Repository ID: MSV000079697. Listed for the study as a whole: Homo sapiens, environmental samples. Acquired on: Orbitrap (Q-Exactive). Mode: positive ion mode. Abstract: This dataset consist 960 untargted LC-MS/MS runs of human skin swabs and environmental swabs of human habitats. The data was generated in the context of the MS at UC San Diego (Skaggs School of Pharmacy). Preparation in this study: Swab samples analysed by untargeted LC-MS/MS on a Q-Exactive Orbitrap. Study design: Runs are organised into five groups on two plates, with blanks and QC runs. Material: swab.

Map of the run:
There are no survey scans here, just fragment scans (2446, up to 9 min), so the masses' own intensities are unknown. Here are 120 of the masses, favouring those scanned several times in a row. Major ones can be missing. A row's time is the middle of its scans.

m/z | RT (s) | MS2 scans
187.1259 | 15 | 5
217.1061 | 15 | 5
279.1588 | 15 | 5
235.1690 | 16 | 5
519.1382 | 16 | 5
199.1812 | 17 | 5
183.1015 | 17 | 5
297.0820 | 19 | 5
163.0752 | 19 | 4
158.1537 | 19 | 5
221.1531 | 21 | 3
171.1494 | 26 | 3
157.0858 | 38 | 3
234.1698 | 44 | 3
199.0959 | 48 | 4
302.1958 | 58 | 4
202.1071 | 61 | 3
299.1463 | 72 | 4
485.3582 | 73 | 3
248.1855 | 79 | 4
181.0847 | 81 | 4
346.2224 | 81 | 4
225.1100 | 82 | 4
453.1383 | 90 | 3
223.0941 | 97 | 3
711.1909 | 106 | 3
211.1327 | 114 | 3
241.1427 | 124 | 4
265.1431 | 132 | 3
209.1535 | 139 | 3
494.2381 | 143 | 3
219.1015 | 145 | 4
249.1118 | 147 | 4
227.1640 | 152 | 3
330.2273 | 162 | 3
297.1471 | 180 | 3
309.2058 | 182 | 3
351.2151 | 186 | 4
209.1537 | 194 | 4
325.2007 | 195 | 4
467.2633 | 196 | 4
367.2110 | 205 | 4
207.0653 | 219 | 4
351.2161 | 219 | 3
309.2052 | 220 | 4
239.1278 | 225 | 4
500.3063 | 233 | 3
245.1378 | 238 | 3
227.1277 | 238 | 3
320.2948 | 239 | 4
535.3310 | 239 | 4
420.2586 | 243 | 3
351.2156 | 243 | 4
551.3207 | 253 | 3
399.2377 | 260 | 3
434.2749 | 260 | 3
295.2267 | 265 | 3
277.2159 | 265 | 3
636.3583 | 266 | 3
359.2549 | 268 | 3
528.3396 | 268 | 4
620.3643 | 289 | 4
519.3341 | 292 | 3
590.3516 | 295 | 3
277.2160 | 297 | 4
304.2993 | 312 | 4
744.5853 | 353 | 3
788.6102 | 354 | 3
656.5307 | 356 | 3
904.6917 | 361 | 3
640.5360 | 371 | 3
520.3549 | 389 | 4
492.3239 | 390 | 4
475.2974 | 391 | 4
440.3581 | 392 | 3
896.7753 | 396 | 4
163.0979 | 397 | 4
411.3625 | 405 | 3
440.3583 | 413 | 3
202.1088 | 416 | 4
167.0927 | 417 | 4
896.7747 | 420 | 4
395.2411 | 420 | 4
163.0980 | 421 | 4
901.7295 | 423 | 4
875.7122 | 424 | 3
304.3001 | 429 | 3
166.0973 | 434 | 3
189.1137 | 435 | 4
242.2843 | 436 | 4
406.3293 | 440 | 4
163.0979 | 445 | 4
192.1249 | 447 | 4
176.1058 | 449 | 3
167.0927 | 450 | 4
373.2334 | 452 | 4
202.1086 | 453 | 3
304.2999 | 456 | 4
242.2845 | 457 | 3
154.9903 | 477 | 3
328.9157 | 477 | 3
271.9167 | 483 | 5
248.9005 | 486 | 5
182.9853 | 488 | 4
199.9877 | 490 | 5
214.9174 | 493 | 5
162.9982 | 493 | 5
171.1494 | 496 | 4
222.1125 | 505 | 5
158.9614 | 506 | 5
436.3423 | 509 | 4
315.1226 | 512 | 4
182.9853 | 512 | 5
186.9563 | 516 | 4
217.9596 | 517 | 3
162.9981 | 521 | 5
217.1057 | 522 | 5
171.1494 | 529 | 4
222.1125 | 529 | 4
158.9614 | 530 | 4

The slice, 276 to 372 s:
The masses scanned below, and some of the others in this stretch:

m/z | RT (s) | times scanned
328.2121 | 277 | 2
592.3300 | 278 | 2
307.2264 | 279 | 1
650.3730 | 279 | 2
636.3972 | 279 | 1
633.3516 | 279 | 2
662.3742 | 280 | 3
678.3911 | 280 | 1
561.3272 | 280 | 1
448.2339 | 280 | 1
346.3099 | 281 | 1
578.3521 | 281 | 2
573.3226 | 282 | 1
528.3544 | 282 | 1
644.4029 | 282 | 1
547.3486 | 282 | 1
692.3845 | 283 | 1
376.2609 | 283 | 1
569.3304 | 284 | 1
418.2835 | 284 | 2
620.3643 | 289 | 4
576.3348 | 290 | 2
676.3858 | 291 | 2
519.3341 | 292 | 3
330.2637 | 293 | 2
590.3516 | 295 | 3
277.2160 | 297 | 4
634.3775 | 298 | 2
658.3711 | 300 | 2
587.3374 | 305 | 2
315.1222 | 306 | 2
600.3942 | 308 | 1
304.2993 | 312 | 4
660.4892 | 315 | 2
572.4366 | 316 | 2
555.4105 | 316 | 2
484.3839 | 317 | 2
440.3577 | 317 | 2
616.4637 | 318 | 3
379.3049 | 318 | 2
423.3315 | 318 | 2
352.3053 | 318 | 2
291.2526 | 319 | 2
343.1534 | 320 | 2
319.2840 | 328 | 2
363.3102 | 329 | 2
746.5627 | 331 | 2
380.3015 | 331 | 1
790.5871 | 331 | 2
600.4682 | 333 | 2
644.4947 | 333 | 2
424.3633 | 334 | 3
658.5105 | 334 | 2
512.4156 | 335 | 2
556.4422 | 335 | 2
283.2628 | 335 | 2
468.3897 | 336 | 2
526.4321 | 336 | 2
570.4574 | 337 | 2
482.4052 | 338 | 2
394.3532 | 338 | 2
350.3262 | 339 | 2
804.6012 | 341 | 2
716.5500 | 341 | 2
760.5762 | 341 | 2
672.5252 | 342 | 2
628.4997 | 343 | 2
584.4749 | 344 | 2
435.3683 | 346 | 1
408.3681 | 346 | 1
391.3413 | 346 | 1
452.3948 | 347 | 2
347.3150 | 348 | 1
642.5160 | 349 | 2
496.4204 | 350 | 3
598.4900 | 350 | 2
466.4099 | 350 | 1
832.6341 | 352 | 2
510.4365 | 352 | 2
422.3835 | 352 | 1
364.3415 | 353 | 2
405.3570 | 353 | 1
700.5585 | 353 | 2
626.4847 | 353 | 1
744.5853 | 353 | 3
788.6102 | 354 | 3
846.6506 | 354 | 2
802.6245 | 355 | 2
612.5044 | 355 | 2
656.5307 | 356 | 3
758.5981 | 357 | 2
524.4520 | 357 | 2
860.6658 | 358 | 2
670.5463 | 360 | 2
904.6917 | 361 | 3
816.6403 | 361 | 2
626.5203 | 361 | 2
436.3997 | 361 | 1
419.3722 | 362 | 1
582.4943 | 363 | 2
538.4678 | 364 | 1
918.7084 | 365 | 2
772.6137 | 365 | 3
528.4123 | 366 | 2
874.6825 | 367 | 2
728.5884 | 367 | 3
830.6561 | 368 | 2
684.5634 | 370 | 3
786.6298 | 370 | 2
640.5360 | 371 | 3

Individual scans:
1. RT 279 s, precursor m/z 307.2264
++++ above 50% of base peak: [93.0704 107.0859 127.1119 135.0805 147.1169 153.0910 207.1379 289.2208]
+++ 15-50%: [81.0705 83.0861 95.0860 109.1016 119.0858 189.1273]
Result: Likely formula C19H30O3 ([M+H]+, ion C19H31O3+). Estimated probability 0.80.
Peak assignments: 81.0705 = C6H9+; 83.0861 = C6H11+; 93.0704 = C7H9+; 95.0860 = C7H11+; 107.0859 = C8H11+; 109.1016 = C8H13+; 119.0858 = C9H11+; 127.1119 = C8H15O+; 135.0805 = C9H11O+; 147.1169 = C11H15+; 153.0910 = C9H13O2+; 189.1273 = C13H17O+; 207.1379 = C13H19O2+

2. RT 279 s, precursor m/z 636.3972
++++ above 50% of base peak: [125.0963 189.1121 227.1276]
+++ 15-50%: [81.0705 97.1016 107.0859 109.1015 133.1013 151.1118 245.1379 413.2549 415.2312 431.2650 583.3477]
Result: Ion formula probably C31H58NO12+.
Peak assignments: 81.0705 = C6H9+; 97.1016 = C7H13+; 107.0859 = C8H11+; 109.1015 = C8H13+; 125.0963 = C8H13O+; 133.1013 = C10H13+; 151.1118 = C10H15O+; 189.1121 = C9H17O4+; 227.1276 = C12H19O4+; 245.1379 = C12H21O5+; 413.2549 = C22H37O7+; 431.2650 = C22H39O8+; 583.3477 = C31H51O10+ (2 H2O + NH3 lost)

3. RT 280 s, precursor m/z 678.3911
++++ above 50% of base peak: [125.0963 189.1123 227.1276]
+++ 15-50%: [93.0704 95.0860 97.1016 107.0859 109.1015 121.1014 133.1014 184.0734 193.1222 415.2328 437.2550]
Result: Small ions: 133.1014 C10H13+, 125.0963 C8H13O+, 121.1014 C9H13+, 109.1015 C8H13+, 107.0859 C8H11+, 97.1016 C7H13+, 95.0860 C7H11+, 93.0704 C7H9+. No formula scored well. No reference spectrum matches.

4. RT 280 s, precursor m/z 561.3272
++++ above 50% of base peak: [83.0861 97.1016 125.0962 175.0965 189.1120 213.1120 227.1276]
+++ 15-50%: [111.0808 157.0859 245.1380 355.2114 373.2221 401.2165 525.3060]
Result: Ion formula probably C28H49O11+.
Peak assignments: 83.0861 = C6H11+; 97.1016 = C7H13+; 111.0808 = C7H11O+; 125.0962 = C8H13O+; 157.0859 = C8H13O3+; 175.0965 = C8H15O4+; 189.1120 = C9H17O4+; 213.1120 = C11H17O4+; 227.1276 = C12H19O4+; 245.1380 = C12H21O5+; 355.2114 = C19H31O6+; 373.2221 = C19H33O7+; 401.2165 = C20H33O8+; 525.3060 = C28H45O9+ (2 H2O lost)

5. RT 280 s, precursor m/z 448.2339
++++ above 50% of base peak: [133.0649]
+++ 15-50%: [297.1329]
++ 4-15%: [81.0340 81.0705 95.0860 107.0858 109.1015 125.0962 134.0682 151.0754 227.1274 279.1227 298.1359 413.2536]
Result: Likely formula C24H30O7 ([M+NH4]+, ion C24H34NO7+). Estimated probability 0.86.
Peak assignments: 81.0340 = C5H5O+; 81.0705 = C6H9+; 95.0860 = C7H11+; 107.0858 = C8H11+; 109.1015 = C8H13+; 125.0962 = C8H13O+; 133.0649 = C9H9O+; 151.0754 = C9H11O2+; 227.1274 = C12H19O4+; 279.1227 = C15H19O5+; 297.1329 = C15H21O6+

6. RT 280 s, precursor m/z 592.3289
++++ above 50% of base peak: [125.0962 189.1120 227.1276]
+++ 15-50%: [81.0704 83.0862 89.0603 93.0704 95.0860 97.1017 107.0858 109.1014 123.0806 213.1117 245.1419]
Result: Small ions: 125.0962 C8H13O+, 109.1014 C8H13+, 107.0858 C8H11+, 97.1017 C7H13+, 95.0860 C7H11+, 93.0704 C7H9+, 89.0603 C4H9O2+, 83.0862 C6H11+, 81.0704 C6H9+. Possible markers: 89.0603 (polyethylene glycol unit). Candidate ion formulas, none certain: C32H50NO7S+ 0.09. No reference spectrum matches.

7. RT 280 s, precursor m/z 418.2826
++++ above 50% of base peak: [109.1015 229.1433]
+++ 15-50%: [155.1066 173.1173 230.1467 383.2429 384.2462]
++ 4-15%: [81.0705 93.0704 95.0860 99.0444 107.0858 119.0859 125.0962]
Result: Small ions: 173.1173 C9H17O3+, 155.1066 C9H15O2+, 125.0962 C8H13O+, 119.0859 C9H11+, 109.1015 C8H13+, 107.0858 C8H11+, 99.0444 C5H7O2+, 95.0860 C7H11+, 93.0704 C7H9+, 81.0705 C6H9+. No formula scored well. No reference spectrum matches.

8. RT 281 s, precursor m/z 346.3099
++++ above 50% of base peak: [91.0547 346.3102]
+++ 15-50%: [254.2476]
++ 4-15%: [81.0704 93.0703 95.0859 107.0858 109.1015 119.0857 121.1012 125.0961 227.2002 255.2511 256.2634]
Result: Likely formula C23H40NO ([M]+, ion C23H40NO+). Estimated probability 0.81.
Ranked candidates for C23H40NO [M]+: CC(=O)CCCCCCCCCCCC[N+](C)(C)Cc1ccccc1, p=0.25; something else, p=0.75
Peak assignments: 81.0704 = C6H9+; 91.0547 = C7H7+; 93.0703 = C7H9+; 95.0859 = C7H11+; 107.0858 = C8H11+; 109.1015 = C8H13+; 119.0857 = C9H11+; 121.1012 = C9H13+; 125.0961 = C8H13O+; 254.2476 = C16H32NO+ (C7H8 lost); 256.2634 = C16H34NO+ (C7H6 lost); 346.3102 = C23H40NO+ precursor

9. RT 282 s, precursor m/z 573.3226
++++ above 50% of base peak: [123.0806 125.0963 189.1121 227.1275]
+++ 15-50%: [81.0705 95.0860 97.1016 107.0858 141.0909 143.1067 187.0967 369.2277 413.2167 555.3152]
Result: Ion formula probably C25H45N6O9+. The call may need more than this one scan. Estimated probability 0.57.
Peak assignments: 81.0705 = C6H9+; 95.0860 = C7H11+; 97.1016 = C7H13+; 107.0858 = C8H11+; 125.0963 = C8H13O+; 141.0909 = C8H13O2+; 143.1067 = C8H15O2+; 187.0967 = C9H15O4+; 189.1121 = C9H17O4+; 227.1275 = C12H19O4+; 369.2277 = C20H33O6+; 413.2167 = C21H33O8+; 555.3152 = C25H43N6O8+ (H2O lost)

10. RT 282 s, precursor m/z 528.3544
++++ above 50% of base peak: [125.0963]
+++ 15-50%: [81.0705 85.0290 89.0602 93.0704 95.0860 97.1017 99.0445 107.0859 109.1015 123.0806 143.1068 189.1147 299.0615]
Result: Ion formula probably C28H50NO8+. A better scan would help confirm this. Estimated probability 0.75.
Peak assignments: 81.0705 = C6H9+; 85.0290 = C4H5O2+; 93.0704 = C7H9+; 95.0860 = C7H11+; 97.1017 = C7H13+; 99.0445 = C5H7O2+; 107.0859 = C8H11+; 109.1015 = C8H13+; 125.0963 = C8H13O+; 143.1068 = C8H15O2+; 189.1147 = C12H15NO+•

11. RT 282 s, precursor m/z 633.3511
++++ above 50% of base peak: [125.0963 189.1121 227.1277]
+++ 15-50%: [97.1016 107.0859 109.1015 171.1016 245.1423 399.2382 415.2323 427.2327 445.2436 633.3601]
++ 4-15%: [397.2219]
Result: Small ions: 171.1016 C9H15O3+, 125.0963 C8H13O+, 109.1015 C8H13+, 107.0859 C8H11+, 97.1016 C7H13+. No formula scored well. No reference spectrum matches.

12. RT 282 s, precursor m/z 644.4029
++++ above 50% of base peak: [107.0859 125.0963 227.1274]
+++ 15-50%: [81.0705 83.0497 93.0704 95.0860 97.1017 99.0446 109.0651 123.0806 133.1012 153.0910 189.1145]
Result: Small ions: 133.1012 C10H13+, 125.0963 C8H13O+, 109.0651 C7H9O+, 107.0859 C8H11+, 99.0446 C5H7O2+, 97.1017 C7H13+, 95.0860 C7H11+, 93.0704 C7H9+, 83.0497 C5H7O+, 81.0705 C6H9+. No formula scored well. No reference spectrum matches.

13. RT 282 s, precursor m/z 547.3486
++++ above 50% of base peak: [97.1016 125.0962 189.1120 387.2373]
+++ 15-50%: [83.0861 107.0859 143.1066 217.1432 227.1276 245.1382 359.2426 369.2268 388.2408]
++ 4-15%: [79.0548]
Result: Likely formula C28H50O10 ([M+H]+, ion C28H51O10+). Estimated probability 0.85.
Peak assignments: 79.0548 = C6H7+; 83.0861 = C6H11+; 97.1016 = C7H13+; 107.0859 = C8H11+; 125.0962 = C8H13O+; 143.1066 = C8H15O2+; 189.1120 = C9H17O4+; 217.1432 = C11H21O4+; 227.1276 = C12H19O4+; 245.1382 = C12H21O5+; 359.2426 = C19H35O6+; 369.2268 = C20H33O6+; 387.2373 = C20H35O7+

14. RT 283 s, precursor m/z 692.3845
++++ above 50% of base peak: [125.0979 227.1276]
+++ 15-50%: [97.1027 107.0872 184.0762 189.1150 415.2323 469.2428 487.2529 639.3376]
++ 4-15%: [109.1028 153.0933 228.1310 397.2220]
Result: Ion formula probably C33H58NO14+. A better scan would help confirm this. Estimated probability 0.81.
Peak assignments: 184.0762 = C12H10NO+; 189.1150 = C12H15NO+•; 227.1276 = C12H19O4+; 397.2220 = C21H33O7+; 415.2323 = C21H35O8+; 469.2428 = C24H37O9+; 487.2529 = C24H39O10+; 639.3376 = C33H51O12+ (2 H2O + NH3 lost)

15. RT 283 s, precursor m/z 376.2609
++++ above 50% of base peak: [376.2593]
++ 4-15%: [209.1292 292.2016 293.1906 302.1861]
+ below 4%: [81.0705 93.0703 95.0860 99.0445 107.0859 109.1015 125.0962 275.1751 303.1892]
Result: Likely formula C21H33N3O3 ([M+H]+, ion C21H34N3O3+). A better scan would help confirm this. Estimated probability 0.76.
Ranked candidates for C21H33N3O3 [M+H]+: CC(C)(C)C(=O)Nc1cc(NC(=O)C(C)(C)C)cc(NC(=O)C(C)(C)C)c1, p=0.31; something else, p=0.69
Peak assignments: 81.0705 = C6H9+; 93.0703 = C7H9+; 95.0860 = C7H11+; 99.0445 = C5H7O2+; 107.0859 = C8H11+; 109.1015 = C8H13+; 125.0962 = C8H13O+; 209.1292 = C11H17N2O2+; 275.1751 = C16H23N2O2+; 292.2016 = C16H26N3O2+ (C5H8O lost); 302.1861 = C17H24N3O2+ (C4H10O lost); 376.2593 = C21H34N3O3+ precursor

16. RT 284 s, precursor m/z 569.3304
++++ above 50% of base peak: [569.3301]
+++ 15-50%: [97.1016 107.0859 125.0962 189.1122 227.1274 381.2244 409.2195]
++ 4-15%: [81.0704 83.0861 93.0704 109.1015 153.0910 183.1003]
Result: Comes out with scan 13, and together they fit one molecule, C28H50O10, as [M+H]+ there and [M+Na]+ here. That would make the ion C28H50NaO10+.
Peak assignments: 81.0704 = C6H9+; 83.0861 = C6H11+; 93.0704 = C7H9+; 97.1016 = C7H13+; 107.0859 = C8H11+; 109.1015 = C8H13+; 125.0962 = C8H13O+; 153.0910 = C9H13O2+; 183.1003 = C8H16NaO3+; 189.1122 = C9H17O4+; 227.1274 = C12H19O4+; 381.2244 = C19H34NaO6+; 409.2195 = C20H34NaO7+; 569.3301 = C28H50NaO10+ precursor

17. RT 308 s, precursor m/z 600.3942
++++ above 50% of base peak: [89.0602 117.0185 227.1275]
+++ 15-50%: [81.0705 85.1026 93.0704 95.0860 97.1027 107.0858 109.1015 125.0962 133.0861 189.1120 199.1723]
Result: Small ions: 133.0861 C6H13O3+, 125.0962 C8H13O+, 117.0185 C4H5O4+, 109.1015 C8H13+, 107.0858 C8H11+, 95.0860 C7H11+, 93.0704 C7H9+, 89.0602 C4H9O2+, 81.0705 C6H9+. Possible markers: 133.0861 (polyethylene glycol unit), 89.0602 (polyethylene glycol unit). Candidate ion formulas, none certain: C28H58NO12+ 0.48. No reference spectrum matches.

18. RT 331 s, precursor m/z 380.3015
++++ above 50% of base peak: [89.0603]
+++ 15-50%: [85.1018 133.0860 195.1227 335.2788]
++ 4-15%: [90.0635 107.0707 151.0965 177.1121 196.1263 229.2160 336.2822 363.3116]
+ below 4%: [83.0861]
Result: Likely formula C19H38O6 ([M+NH4]+, ion C19H42NO6+). Estimated probability 0.97. Likely class: Carboxylic acids and derivatives.
Ranked candidates for C19H38O6 [M+NH4]+: CCCCCCCCCCOCCOCCOCCOCCOC=O (in silico), p=0.18; something else, p=0.82
Peak assignments: 85.1018 = C6H13+; 89.0603 = C4H9O2+; 107.0707 = C4H11O3+; 133.0860 = C6H13O3+; 151.0965 = C6H15O4+; 177.1121 = C8H17O4+; 195.1227 = C8H19O5+; 229.2160 = C14H29O2+; 335.2788 = C18H39O5+ (CH3NO lost)

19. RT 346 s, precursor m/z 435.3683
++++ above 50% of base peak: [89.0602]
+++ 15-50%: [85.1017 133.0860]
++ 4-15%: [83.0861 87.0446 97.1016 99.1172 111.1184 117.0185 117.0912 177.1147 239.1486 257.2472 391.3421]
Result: The ion is C24H51O6+. Estimated probability 1.00. Likely class: Organooxygen compounds.
Peak assignments: 83.0861 = C6H11+; 85.1017 = C6H13+; 87.0446 = C4H7O2+; 97.1016 = C7H13+; 99.1172 = C7H15+; 117.0185 = C4H5O4+; 117.0912 = C6H13O2+; 239.1486 = C10H23O6+; 257.2472 = C16H33O2+; 391.3421 = C22H47O5+ (C2H4O lost)

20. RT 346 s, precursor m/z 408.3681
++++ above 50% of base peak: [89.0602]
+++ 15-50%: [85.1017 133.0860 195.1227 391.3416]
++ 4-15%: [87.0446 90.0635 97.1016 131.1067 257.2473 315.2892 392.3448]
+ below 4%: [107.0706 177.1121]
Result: Likely formula C22H46O5 ([M+NH4]+, ion C22H50NO5+). Estimated probability 0.98.
Ranked candidates for C22H46O5 [M+NH4]+: CCCCCCCCCCCCOCCOCCOCC(C)OCC(C)O (in silico), p=0.05; 2-[2-[2-(2-tetradecoxyethoxy)ethoxy]ethoxy]ethanol, CCCCCCCCCCCCCCOCCOCCOCCOCCO, p=0.05; something else, p=0.90
Peak assignments: 85.1017 = C6H13+; 87.0446 = C4H7O2+; 97.1016 = C7H13+; 131.1067 = C7H15O2+; 195.1227 = C8H19O5+; 315.2892 = C19H39O3+; 391.3416 = C22H47O5+ (NH3 lost)

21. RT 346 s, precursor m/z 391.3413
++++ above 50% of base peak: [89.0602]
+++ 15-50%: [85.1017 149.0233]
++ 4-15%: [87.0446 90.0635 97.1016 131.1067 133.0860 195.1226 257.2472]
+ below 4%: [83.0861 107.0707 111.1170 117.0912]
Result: Appears at about the same time as scan 20, and the two masses fit one molecule, C22H46O5, as [M+NH4]+ there and [M+H]+ here. So this ion is probably C22H47O5+.
Peak assignments: 85.1017 = C6H13+; 87.0446 = C4H7O2+; 97.1016 = C7H13+; 131.1067 = C7H15O2+; 195.1226 = C8H19O5+; 257.2472 = C16H33O2+

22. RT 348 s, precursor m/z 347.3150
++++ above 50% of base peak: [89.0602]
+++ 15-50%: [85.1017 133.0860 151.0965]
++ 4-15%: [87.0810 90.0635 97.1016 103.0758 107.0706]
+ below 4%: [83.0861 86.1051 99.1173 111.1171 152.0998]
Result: The ion is C20H43O4+. Estimated probability 1.00.
Peak assignments: 85.1017 = C6H13+; 87.0810 = C5H11O+; 97.1016 = C7H13+; 103.0758 = C5H11O2+; 107.0706 = C4H11O3+; 151.0965 = C6H15O4+

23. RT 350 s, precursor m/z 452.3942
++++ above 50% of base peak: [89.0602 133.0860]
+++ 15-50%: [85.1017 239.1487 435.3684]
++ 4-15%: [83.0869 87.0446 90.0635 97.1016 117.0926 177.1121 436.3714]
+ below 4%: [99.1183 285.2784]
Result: [M+NH4]+ of C24H50O6; probably CCCCCCCCCCCCCCOCCOCCOCCOCCOCCO or a near isomer. Estimated probability 0.71.
Peak assignments: 85.1017 = C6H13+; 87.0446 = C4H7O2+; 97.1016 = C7H13+; 239.1487 = C10H23O6+; 435.3684 = C24H51O6+ (NH3 lost)

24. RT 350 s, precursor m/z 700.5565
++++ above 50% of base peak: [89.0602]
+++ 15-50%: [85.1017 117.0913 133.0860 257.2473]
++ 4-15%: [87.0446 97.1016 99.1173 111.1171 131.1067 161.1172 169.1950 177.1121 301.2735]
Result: Likely formula C36H74O11 ([M+NH4]+, ion C36H78NO11+). Estimated probability 0.93. Likely class: Organooxygen compounds.
Ranked candidates for C36H74O11 [M+NH4]+: CCCCCCCCCCCCCCCCOCCOCCOCCOCCOCCOCCOCCOCCOCCOCCO, p=0.50; something else, p=0.50
Peak assignments: 85.1017 = C6H13+; 87.0446 = C4H7O2+; 89.0602 = C4H9O2+; 97.1016 = C7H13+; 99.1173 = C7H15+; 111.1171 = C8H15+; 117.0913 = C6H13O2+; 131.1067 = C7H15O2+; 133.0860 = C6H13O3+; 161.1172 = C8H17O3+; 169.1950 = C12H25+; 177.1121 = C8H17O4+; 257.2473 = C16H33O2+; 301.2735 = C18H37O3+

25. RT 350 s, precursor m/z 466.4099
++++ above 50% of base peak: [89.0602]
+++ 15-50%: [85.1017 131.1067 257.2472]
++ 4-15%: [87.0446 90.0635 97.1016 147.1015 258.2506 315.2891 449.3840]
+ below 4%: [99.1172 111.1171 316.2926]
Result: Likely formula C25H52O6 ([M+NH4]+, ion C25H56NO6+). Estimated probability 0.96. Likely class: Organooxygen compounds.
Ranked candidates for C25H52O6 [M+NH4]+: CCCCCCCCCCCCOCCOCCOCC(C)OCC(C)OCC(C)O (in silico), p=0.11; CCCCCCCCCCCCOCC(C)OCC(C)OCC(C)OCCOCCO, p=0.06; something else, p=0.83
Peak assignments: 85.1017 = C6H13+; 87.0446 = C4H7O2+; 97.1016 = C7H13+; 131.1067 = C7H15O2+; 147.1015 = C7H15O3+; 449.3840 = C25H53O6+ (NH3 lost)

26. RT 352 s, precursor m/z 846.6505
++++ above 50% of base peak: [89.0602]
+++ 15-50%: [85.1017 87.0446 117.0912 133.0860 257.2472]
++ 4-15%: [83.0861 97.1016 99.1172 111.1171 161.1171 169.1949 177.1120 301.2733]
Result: Likely formula C43H88O14 ([M+NH4]+, ion C43H92NO14+). Estimated probability 0.92.
Peak assignments: 83.0861 = C6H11+; 85.1017 = C6H13+; 87.0446 = C4H7O2+; 89.0602 = C4H9O2+; 97.1016 = C7H13+; 99.1172 = C7H15+; 111.1171 = C8H15+; 117.0912 = C6H13O2+; 133.0860 = C6H13O3+; 161.1171 = C8H17O3+; 169.1949 = C12H25+; 177.1120 = C8H17O4+; 257.2472 = C16H33O2+; 301.2733 = C18H37O3+

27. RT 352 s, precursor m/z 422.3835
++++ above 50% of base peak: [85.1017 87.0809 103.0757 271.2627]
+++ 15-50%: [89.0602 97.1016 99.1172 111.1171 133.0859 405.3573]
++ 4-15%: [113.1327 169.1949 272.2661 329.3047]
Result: Likely formula C23H48O5 ([M+NH4]+, ion C23H52NO5+). Estimated probability 0.94. Likely class: Organooxygen compounds.
Ranked candidates for C23H48O5 [M+NH4]+: CCCCCCCCCCCCOCCOCC(C)OCC(C)OCC(C)O (in silico), p=0.17; something else, p=0.83
Peak assignments: 85.1017 = C6H13+; 87.0809 = C5H11O+; 97.1016 = C7H13+; 99.1172 = C7H15+; 103.0757 = C5H11O2+; 111.1171 = C8H15+; 113.1327 = C8H17+; 169.1949 = C12H25+; 329.3047 = C20H41O3+; 405.3573 = C23H49O5+ (NH3 lost)

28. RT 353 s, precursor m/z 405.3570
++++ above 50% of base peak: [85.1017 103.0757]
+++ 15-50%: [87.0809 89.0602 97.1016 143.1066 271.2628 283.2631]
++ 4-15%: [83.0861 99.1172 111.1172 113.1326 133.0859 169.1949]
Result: Appears at about the same time as scan 27, and together they fit one molecule, C23H48O5, as [M+NH4]+ there and [M+H]+ here. The ion is then C23H49O5+.
Ranked candidates for C23H48O5 [M+H]+: CCCCCCCCCCCCOCCOCC(C)OCC(C)OCC(C)O (in silico), p=0.17; something else, p=0.83
Peak assignments: 83.0861 = C6H11+; 85.1017 = C6H13+; 87.0809 = C5H11O+; 97.1016 = C7H13+; 99.1172 = C7H15+; 103.0757 = C5H11O2+; 111.1172 = C8H15+; 113.1326 = C8H17+; 143.1066 = C8H15O2+; 169.1949 = C12H25+; 271.2628 = C17H35O2+

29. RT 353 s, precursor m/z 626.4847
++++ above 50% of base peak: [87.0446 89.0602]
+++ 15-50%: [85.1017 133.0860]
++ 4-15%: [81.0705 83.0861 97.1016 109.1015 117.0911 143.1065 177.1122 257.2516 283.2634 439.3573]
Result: Likely formula C32H64O10 ([M+NH4]+, ion C32H68NO10+). Estimated probability 0.81.
Ranked candidates: C=COCCOCCOCCOCCOCCOCCOCCOCCOCCOCCCCCCCCCCCC as [M+NH4]+, p=0.16; CCCCCCCCCCCCOCCOCCOCCOCCOCCOCCOCCOCCOCCOCCN as [M+H]+, p=0.07; CCCCCCCCCCCCOCCOCCOCCOCCOCCOCCOCCOCC1COC(C)(C)O1 as [M+NH4]+ (in silico), p=0.03; something else, p=0.74
Peak assignments: 81.0705 = C6H9+; 83.0861 = C6H11+; 85.1017 = C6H13+; 87.0446 = C4H7O2+; 89.0602 = C4H9O2+; 97.1016 = C7H13+; 109.1015 = C8H13+; 117.0911 = C6H13O2+; 133.0860 = C6H13O3+; 143.1065 = C8H15O2+; 177.1122 = C8H17O4+; 283.2634 = C18H35O2+

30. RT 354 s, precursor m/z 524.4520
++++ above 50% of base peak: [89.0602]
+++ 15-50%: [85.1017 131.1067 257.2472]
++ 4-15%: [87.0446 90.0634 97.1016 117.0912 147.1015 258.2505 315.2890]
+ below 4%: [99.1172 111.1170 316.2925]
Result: Likely formula C28H58O7 ([M+NH4]+, ion C28H62NO7+). Estimated probability 0.98. Likely class: Organooxygen compounds.
Peak assignments: 85.1017 = C6H13+; 87.0446 = C4H7O2+; 97.1016 = C7H13+; 117.0912 = C6H13O2+; 131.1067 = C7H15O2+; 147.1015 = C7H15O3+; 257.2472 = C16H33O2+

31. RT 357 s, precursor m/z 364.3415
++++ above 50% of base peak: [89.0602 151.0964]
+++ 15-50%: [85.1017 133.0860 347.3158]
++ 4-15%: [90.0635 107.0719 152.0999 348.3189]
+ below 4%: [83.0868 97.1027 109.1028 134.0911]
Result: Tentatively 2-[2-(2-tetradecoxyethoxy)ethoxy]ethanol, CCCCCCCCCCCCCCOCCOCCOCCO or a related isomer (C20H42O4, [M+NH4]+). Estimated probability 0.61. Likely class: Organooxygen compounds.
Peak assignments: 85.1017 = C6H13+; 151.0964 = C6H15O4+; 347.3158 = C20H43O4+ (NH3 lost)

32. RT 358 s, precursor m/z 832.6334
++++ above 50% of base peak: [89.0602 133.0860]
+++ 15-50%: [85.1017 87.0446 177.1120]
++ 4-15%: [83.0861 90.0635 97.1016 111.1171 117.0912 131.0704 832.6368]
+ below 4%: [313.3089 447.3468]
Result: Likely formula C42H86O14 ([M+NH4]+, ion C42H90NO14+). Estimated probability 0.96.
Peak assignments: 83.0861 = C6H11+; 85.1017 = C6H13+; 87.0446 = C4H7O2+; 89.0602 = C4H9O2+; 97.1016 = C7H13+; 111.1171 = C8H15+; 117.0912 = C6H13O2+; 131.0704 = C6H11O3+; 133.0860 = C6H13O3+; 177.1120 = C8H17O4+; 832.6368 = C42H90NO14+ precursor

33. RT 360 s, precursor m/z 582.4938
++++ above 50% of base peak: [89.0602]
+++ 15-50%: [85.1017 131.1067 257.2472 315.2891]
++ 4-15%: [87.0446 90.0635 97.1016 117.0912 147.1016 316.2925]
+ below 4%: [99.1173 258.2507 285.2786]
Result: Likely formula C31H64O8 ([M+NH4]+, ion C31H68NO8+). Estimated probability 0.95.
Peak assignments: 85.1017 = C6H13+; 87.0446 = C4H7O2+; 97.1016 = C7H13+; 117.0912 = C6H13O2+; 131.1067 = C7H15O2+; 147.1016 = C7H15O3+; 257.2472 = C16H33O2+; 315.2891 = C19H39O3+

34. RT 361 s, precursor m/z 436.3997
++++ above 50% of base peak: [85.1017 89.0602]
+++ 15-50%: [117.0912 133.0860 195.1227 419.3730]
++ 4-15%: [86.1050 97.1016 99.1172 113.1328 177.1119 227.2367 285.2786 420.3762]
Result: Likely formula C24H50O5 ([M+NH4]+, ion C24H54NO5+). Estimated probability 0.97.
Ranked candidates for C24H50O5 [M+NH4]+: 2-[2-[2-(2-hexadecoxyethoxy)ethoxy]ethoxy]ethanol, CCCCCCCCCCCCCCCCOCCOCCOCCOCCO, p=0.43; CCCCCCCCCCCCOCC(C)OCC(C)OCC(C)OCC(C)O, p=0.08; CCCCCCCCCCCCCCCOCC(C)OCCOCCOCCO (in silico), p=0.03; something else, p=0.46
Peak assignments: 85.1017 = C6H13+; 97.1016 = C7H13+; 99.1172 = C7H15+; 113.1328 = C8H17+; 117.0912 = C6H13O2+; 195.1227 = C8H19O5+; 227.2367 = C15H31O+; 419.3730 = C24H51O5+ (NH3 lost)

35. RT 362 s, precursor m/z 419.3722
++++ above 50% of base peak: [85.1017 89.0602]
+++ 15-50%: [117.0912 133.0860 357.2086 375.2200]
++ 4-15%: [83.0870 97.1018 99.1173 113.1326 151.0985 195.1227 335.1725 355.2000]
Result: Elutes with scan 34, and together they fit one molecule, C24H50O5, as [M+NH4]+ there and [M+H]+ here. Tentatively 2-[2-[2-(2-hexadecoxyethoxy)ethoxy]ethoxy]ethanol, CCCCCCCCCCCCCCCCOCCOCCOCCOCCO or a related isomer (C24H50O5, [M+H]+). Estimated probability 0.51. Likely class: Organooxygen compounds.
Ranked candidates for C24H50O5 [M+H]+: 2-[2-[2-(2-hexadecoxyethoxy)ethoxy]ethoxy]ethanol, CCCCCCCCCCCCCCCCOCCOCCOCCOCCO, p=0.38; something else, p=0.62
Peak assignments: 85.1017 = C6H13+; 97.1018 = C7H13+; 99.1173 = C7H15+; 113.1326 = C8H17+; 117.0912 = C6H13O2+; 195.1227 = C8H19O5+

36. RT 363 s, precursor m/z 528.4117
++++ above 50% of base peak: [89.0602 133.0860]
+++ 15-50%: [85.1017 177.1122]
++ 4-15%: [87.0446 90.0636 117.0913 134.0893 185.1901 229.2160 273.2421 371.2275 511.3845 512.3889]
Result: Likely formula C26H54O9 ([M+NH4]+, ion C26H58NO9+). Estimated probability 0.99.
Ranked candidates for C26H54O9 [M+NH4]+: CCCCCCCCCCOCCOCCOCCOCCOCCOCCOCCOCCO, p=0.46; CC(C)CCCCCCCOCCOCCOCCOCCOCCOCCOCCOCCO, p=0.05; something else, p=0.49
Peak assignments: 85.1017 = C6H13+; 87.0446 = C4H7O2+; 89.0602 = C4H9O2+; 117.0913 = C6H13O2+; 133.0860 = C6H13O3+; 177.1122 = C8H17O4+; 185.1901 = C12H25O+; 229.2160 = C14H29O2+; 273.2421 = C16H33O3+; 371.2275 = C16H35O9+; 511.3845 = C26H55O9+ (NH3 lost)

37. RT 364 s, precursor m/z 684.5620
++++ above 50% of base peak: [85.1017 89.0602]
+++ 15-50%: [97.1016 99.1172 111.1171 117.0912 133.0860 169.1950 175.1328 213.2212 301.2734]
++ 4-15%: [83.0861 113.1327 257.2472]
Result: Likely formula C36H74O10 ([M+NH4]+, ion C36H78NO10+). Estimated probability 0.96. Likely class: Organooxygen compounds.
Peak assignments: 83.0861 = C6H11+; 85.1017 = C6H13+; 97.1016 = C7H13+; 99.1172 = C7H15+; 111.1171 = C8H15+; 113.1327 = C8H17+; 117.0912 = C6H13O2+; 169.1950 = C12H25+; 175.1328 = C9H19O3+; 213.2212 = C14H29O+; 257.2472 = C16H33O2+; 301.2734 = C18H37O3+

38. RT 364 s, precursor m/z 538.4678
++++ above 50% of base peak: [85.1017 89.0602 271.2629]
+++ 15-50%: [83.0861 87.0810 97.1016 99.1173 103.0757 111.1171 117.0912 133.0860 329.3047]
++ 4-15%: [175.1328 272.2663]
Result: Likely formula C29H60O7 ([M+NH4]+, ion C29H64NO7+). Estimated probability 0.98. Likely class: Organooxygen compounds.
Peak assignments: 83.0861 = C6H11+; 85.1017 = C6H13+; 87.0810 = C5H11O+; 97.1016 = C7H13+; 99.1173 = C7H15+; 103.0757 = C5H11O2+; 111.1171 = C8H15+; 117.0912 = C6H13O2+; 175.1328 = C9H19O3+; 271.2629 = C17H35O2+

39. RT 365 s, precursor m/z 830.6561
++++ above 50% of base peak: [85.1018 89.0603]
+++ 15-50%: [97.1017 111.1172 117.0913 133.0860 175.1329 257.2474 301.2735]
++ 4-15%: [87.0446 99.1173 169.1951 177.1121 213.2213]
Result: Likely formula C43H88O13 ([M+NH4]+, ion C43H92NO13+). Estimated probability 0.92. Likely class: Organooxygen compounds.
Peak assignments: 85.1018 = C6H13+; 87.0446 = C4H7O2+; 89.0603 = C4H9O2+; 97.1017 = C7H13+; 99.1173 = C7H15+; 111.1172 = C8H15+; 117.0913 = C6H13O2+; 133.0860 = C6H13O3+; 169.1951 = C12H25+; 175.1329 = C9H19O3+; 177.1121 = C8H17O4+; 213.2213 = C14H29O+; 257.2474 = C16H33O2+; 301.2735 = C18H37O3+

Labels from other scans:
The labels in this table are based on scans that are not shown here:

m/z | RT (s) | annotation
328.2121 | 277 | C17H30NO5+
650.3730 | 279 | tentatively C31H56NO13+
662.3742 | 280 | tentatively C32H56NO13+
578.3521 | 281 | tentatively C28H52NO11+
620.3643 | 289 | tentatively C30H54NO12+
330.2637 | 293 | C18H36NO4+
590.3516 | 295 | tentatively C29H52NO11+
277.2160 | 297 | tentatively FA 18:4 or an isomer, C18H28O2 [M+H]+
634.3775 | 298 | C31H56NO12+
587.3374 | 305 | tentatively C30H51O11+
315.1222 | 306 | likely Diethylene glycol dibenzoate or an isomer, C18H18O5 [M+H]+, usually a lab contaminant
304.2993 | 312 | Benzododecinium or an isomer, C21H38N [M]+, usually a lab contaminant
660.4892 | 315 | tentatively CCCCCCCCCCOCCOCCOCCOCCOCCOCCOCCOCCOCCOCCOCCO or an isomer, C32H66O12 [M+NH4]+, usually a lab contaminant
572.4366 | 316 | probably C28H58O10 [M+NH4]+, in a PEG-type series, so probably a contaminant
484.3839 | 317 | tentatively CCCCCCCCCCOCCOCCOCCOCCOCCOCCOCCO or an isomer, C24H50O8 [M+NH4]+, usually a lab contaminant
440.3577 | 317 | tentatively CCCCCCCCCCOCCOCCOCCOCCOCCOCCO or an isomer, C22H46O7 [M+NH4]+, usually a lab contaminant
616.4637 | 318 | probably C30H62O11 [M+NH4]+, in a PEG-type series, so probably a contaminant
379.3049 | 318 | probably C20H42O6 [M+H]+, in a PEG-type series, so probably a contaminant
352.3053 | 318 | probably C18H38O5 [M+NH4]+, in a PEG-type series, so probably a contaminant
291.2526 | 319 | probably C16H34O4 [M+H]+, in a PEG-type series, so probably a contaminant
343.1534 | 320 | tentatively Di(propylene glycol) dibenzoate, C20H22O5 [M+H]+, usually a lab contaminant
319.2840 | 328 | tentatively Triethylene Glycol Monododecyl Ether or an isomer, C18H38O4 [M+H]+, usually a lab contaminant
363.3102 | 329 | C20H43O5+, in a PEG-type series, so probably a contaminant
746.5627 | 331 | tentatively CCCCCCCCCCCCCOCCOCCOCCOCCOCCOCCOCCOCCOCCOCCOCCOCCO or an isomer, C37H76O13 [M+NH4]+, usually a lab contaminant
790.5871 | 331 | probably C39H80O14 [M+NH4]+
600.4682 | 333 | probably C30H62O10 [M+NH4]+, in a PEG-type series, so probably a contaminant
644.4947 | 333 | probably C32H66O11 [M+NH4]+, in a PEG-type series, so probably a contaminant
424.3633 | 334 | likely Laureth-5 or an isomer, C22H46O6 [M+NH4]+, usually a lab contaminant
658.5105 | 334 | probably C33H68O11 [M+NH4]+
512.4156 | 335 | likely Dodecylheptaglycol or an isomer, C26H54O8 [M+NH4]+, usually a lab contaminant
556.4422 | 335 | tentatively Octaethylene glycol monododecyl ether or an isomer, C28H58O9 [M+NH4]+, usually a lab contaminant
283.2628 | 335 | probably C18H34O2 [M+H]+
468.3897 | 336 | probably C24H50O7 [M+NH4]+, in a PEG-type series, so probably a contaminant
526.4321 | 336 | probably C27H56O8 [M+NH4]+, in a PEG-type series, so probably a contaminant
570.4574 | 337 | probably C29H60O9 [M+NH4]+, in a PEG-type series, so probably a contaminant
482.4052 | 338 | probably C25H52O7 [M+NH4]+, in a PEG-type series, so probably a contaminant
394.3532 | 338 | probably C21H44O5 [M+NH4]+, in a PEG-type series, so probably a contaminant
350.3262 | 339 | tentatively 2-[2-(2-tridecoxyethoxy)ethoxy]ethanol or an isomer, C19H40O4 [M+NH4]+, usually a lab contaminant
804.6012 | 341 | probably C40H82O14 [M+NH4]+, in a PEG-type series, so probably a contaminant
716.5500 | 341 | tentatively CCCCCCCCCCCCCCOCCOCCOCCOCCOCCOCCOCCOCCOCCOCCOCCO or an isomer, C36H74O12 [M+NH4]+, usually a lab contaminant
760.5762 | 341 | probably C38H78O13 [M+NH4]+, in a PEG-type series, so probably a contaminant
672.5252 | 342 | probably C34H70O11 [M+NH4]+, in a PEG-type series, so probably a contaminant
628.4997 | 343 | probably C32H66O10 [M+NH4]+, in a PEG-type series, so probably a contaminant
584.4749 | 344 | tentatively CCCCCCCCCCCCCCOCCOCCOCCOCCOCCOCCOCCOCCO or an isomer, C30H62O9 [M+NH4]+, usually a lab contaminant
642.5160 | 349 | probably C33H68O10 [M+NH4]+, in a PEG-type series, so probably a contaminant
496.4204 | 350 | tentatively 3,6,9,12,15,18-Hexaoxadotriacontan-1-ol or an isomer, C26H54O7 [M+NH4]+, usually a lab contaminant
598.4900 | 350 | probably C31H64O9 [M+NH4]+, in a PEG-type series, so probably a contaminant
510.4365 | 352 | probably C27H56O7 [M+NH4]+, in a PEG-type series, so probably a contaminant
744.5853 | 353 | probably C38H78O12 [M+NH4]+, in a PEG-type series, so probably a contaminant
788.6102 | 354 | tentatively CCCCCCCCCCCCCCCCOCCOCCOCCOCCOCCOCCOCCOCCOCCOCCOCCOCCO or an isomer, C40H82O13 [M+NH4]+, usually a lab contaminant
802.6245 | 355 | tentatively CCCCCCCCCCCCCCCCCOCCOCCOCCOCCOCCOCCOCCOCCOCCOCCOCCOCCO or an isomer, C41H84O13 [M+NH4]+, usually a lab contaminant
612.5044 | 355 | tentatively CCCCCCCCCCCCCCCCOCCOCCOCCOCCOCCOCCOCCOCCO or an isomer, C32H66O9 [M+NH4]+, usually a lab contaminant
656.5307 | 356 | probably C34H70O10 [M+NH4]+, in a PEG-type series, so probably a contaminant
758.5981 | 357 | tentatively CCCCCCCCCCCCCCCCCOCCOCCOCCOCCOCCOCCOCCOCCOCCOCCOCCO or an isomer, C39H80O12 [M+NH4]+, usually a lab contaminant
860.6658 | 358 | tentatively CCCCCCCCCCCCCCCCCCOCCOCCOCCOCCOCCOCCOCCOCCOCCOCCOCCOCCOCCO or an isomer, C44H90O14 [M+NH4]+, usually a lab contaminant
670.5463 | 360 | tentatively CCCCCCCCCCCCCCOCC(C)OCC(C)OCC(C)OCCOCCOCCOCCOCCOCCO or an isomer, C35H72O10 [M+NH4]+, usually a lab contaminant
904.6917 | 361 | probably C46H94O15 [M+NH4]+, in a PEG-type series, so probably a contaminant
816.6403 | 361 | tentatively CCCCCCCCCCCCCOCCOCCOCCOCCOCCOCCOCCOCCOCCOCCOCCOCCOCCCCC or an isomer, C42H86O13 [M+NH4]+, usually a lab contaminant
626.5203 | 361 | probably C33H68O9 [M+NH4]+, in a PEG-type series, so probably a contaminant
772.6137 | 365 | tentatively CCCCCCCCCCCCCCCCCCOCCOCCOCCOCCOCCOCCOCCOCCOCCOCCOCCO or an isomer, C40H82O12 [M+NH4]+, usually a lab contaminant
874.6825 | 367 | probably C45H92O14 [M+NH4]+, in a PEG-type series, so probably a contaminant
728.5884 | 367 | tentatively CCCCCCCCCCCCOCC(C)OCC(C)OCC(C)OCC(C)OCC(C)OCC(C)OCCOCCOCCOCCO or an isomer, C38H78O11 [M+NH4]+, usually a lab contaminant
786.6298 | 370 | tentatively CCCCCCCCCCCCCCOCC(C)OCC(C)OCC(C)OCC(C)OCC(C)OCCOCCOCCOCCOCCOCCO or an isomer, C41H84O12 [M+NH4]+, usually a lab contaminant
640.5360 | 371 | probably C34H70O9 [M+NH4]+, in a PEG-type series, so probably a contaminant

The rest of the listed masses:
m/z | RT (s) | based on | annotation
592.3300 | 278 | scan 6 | unknown
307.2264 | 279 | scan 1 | probably C19H30O3 [M+H]+
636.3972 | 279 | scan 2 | tentatively C31H58NO12+
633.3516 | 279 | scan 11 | unknown
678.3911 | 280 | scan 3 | unknown
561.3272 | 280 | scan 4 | tentatively C28H49O11+
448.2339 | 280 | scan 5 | probably C24H30O7 [M+NH4]+
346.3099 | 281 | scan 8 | probably C23H40NO [M]+
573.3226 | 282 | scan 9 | tentatively C25H45N6O9+
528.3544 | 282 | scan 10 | tentatively C28H50NO8+
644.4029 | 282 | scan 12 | unknown
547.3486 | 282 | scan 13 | probably C28H50O10 [M+H]+
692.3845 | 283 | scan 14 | tentatively C33H58NO14+
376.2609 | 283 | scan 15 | probably C21H33N3O3 [M+H]+
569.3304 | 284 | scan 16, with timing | probably [M+Na]+ of the molecule that gives 547.3486 (C28H50O10)
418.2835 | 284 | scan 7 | unknown
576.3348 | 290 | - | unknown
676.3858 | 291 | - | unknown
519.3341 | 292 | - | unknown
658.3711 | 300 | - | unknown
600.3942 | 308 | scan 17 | unknown
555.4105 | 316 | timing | probably [M+H]+ of the molecule that gives 572.4366 (C28H58O10), in a PEG-type series, so probably a contaminant
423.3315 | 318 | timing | probably [M+H]+ of the molecule that gives 440.3577 (tentatively CCCCCCCCCCOCCOCCOCCOCCOCCOCCO or an isomer), usually a lab contaminant
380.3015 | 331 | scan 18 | probably C19H38O6 [M+NH4]+
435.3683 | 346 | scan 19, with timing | probably [M+H]+ of the molecule that gives 452.3948 (likely CCCCCCCCCCCCCCOCCOCCOCCOCCOCCO or an isomer), usually a lab contaminant
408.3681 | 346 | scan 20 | probably C22H46O5 [M+NH4]+, in a PEG-type series, so probably a contaminant
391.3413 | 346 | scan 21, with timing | probably [M+H]+ of the molecule that gives 408.3681 (C22H46O5), in a PEG-type series, so probably a contaminant
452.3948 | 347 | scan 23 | likely CCCCCCCCCCCCCCOCCOCCOCCOCCOCCO or an isomer, C24H50O6 [M+NH4]+, usually a lab contaminant
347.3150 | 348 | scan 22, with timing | probably [M+H]+ of the molecule that gives 364.3415 (tentatively 2-[2-(2-tetradecoxyethoxy)ethoxy]ethanol or an isomer), usually a lab contaminant
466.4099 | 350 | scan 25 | probably C25H52O6 [M+NH4]+, in a PEG-type series, so probably a contaminant
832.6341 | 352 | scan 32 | probably C42H86O14 [M+NH4]+, in a PEG-type series, so probably a contaminant
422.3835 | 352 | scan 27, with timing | probably [M+NH4]+ of the molecule that gives 405.3570 (C23H48O5)
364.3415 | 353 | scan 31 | tentatively 2-[2-(2-tetradecoxyethoxy)ethoxy]ethanol or an isomer, C20H42O4 [M+NH4]+, usually a lab contaminant
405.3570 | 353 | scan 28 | probably C23H48O5 [M+H]+
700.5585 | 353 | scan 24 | probably C36H74O11 [M+NH4]+, in a PEG-type series, so probably a contaminant
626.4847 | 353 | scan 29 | probably C32H64O10 [M+NH4]+
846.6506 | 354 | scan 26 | probably C43H88O14 [M+NH4]+, in a PEG-type series, so probably a contaminant
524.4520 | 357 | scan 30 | probably C28H58O7 [M+NH4]+, in a PEG-type series, so probably a contaminant
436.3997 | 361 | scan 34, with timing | probably [M+NH4]+ of the molecule that gives 419.3722 (C24H50O5), usually a lab contaminant
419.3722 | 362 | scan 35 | tentatively 2-[2-[2-(2-hexadecoxyethoxy)ethoxy]ethoxy]ethanol or an isomer, C24H50O5 [M+H]+, usually a lab contaminant
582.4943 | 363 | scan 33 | probably C31H64O8 [M+NH4]+, in a PEG-type series, so probably a contaminant
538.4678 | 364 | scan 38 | probably C29H60O7 [M+NH4]+, in a PEG-type series, so probably a contaminant
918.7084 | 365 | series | probably an ethoxylated polymer, one of a series with steps of C2H4O
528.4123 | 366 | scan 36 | probably C26H54O9 [M+NH4]+
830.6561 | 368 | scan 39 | probably C43H88O13 [M+NH4]+, in a PEG-type series, so probably a contaminant
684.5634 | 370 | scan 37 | probably C36H74O10 [M+NH4]+, in a PEG-type series, so probably a contaminant

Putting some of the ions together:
- At 282 s, 2 masses probably come from one molecule, C28H50O10: 547.3486 [M+H]+ and 569.3304 [M+Na]+.
- At 316 s, 2 masses probably come from one molecule, C28H58O10, in a PEG-type series, so probably a contaminant: 572.4366 [M+NH4]+ and 555.4105 [M+H]+.
- At 317 s, 2 masses probably come from one molecule, tentatively CCCCCCCCCCOCCOCCOCCOCCOCCOCCO or an isomer (C22H46O7), usually a lab contaminant: 440.3577 [M+NH4]+ and 423.3315 [M+H]+.
- At 346 s, 2 masses probably come from one molecule, C22H46O5, in a PEG-type series, so probably a contaminant: 408.3681 [M+NH4]+ and 391.3413 [M+H]+.
- At 347 s, 2 masses probably come from one molecule, likely CCCCCCCCCCCCCCOCCOCCOCCOCCOCCO or an isomer (C24H50O6), usually a lab contaminant: 452.3948 [M+NH4]+ and 435.3683 [M+H]+.
- At 353 s, 2 masses probably come from one molecule, tentatively 2-[2-(2-tetradecoxyethoxy)ethoxy]ethanol or an isomer (C20H42O4), usually a lab contaminant: 364.3415 [M+NH4]+ and 347.3150 [M+H]+.
- At 353 s, 2 masses probably come from one molecule, C23H48O5: 405.3570 [M+H]+ and 422.3835 [M+NH4]+.
- At 362 s, 2 masses probably come from one molecule, tentatively 2-[2-[2-(2-hexadecoxyethoxy)ethoxy]ethoxy]ethanol or an isomer (C24H50O5), usually a lab contaminant: 419.3722 [M+H]+ and 436.3997 [M+NH4]+.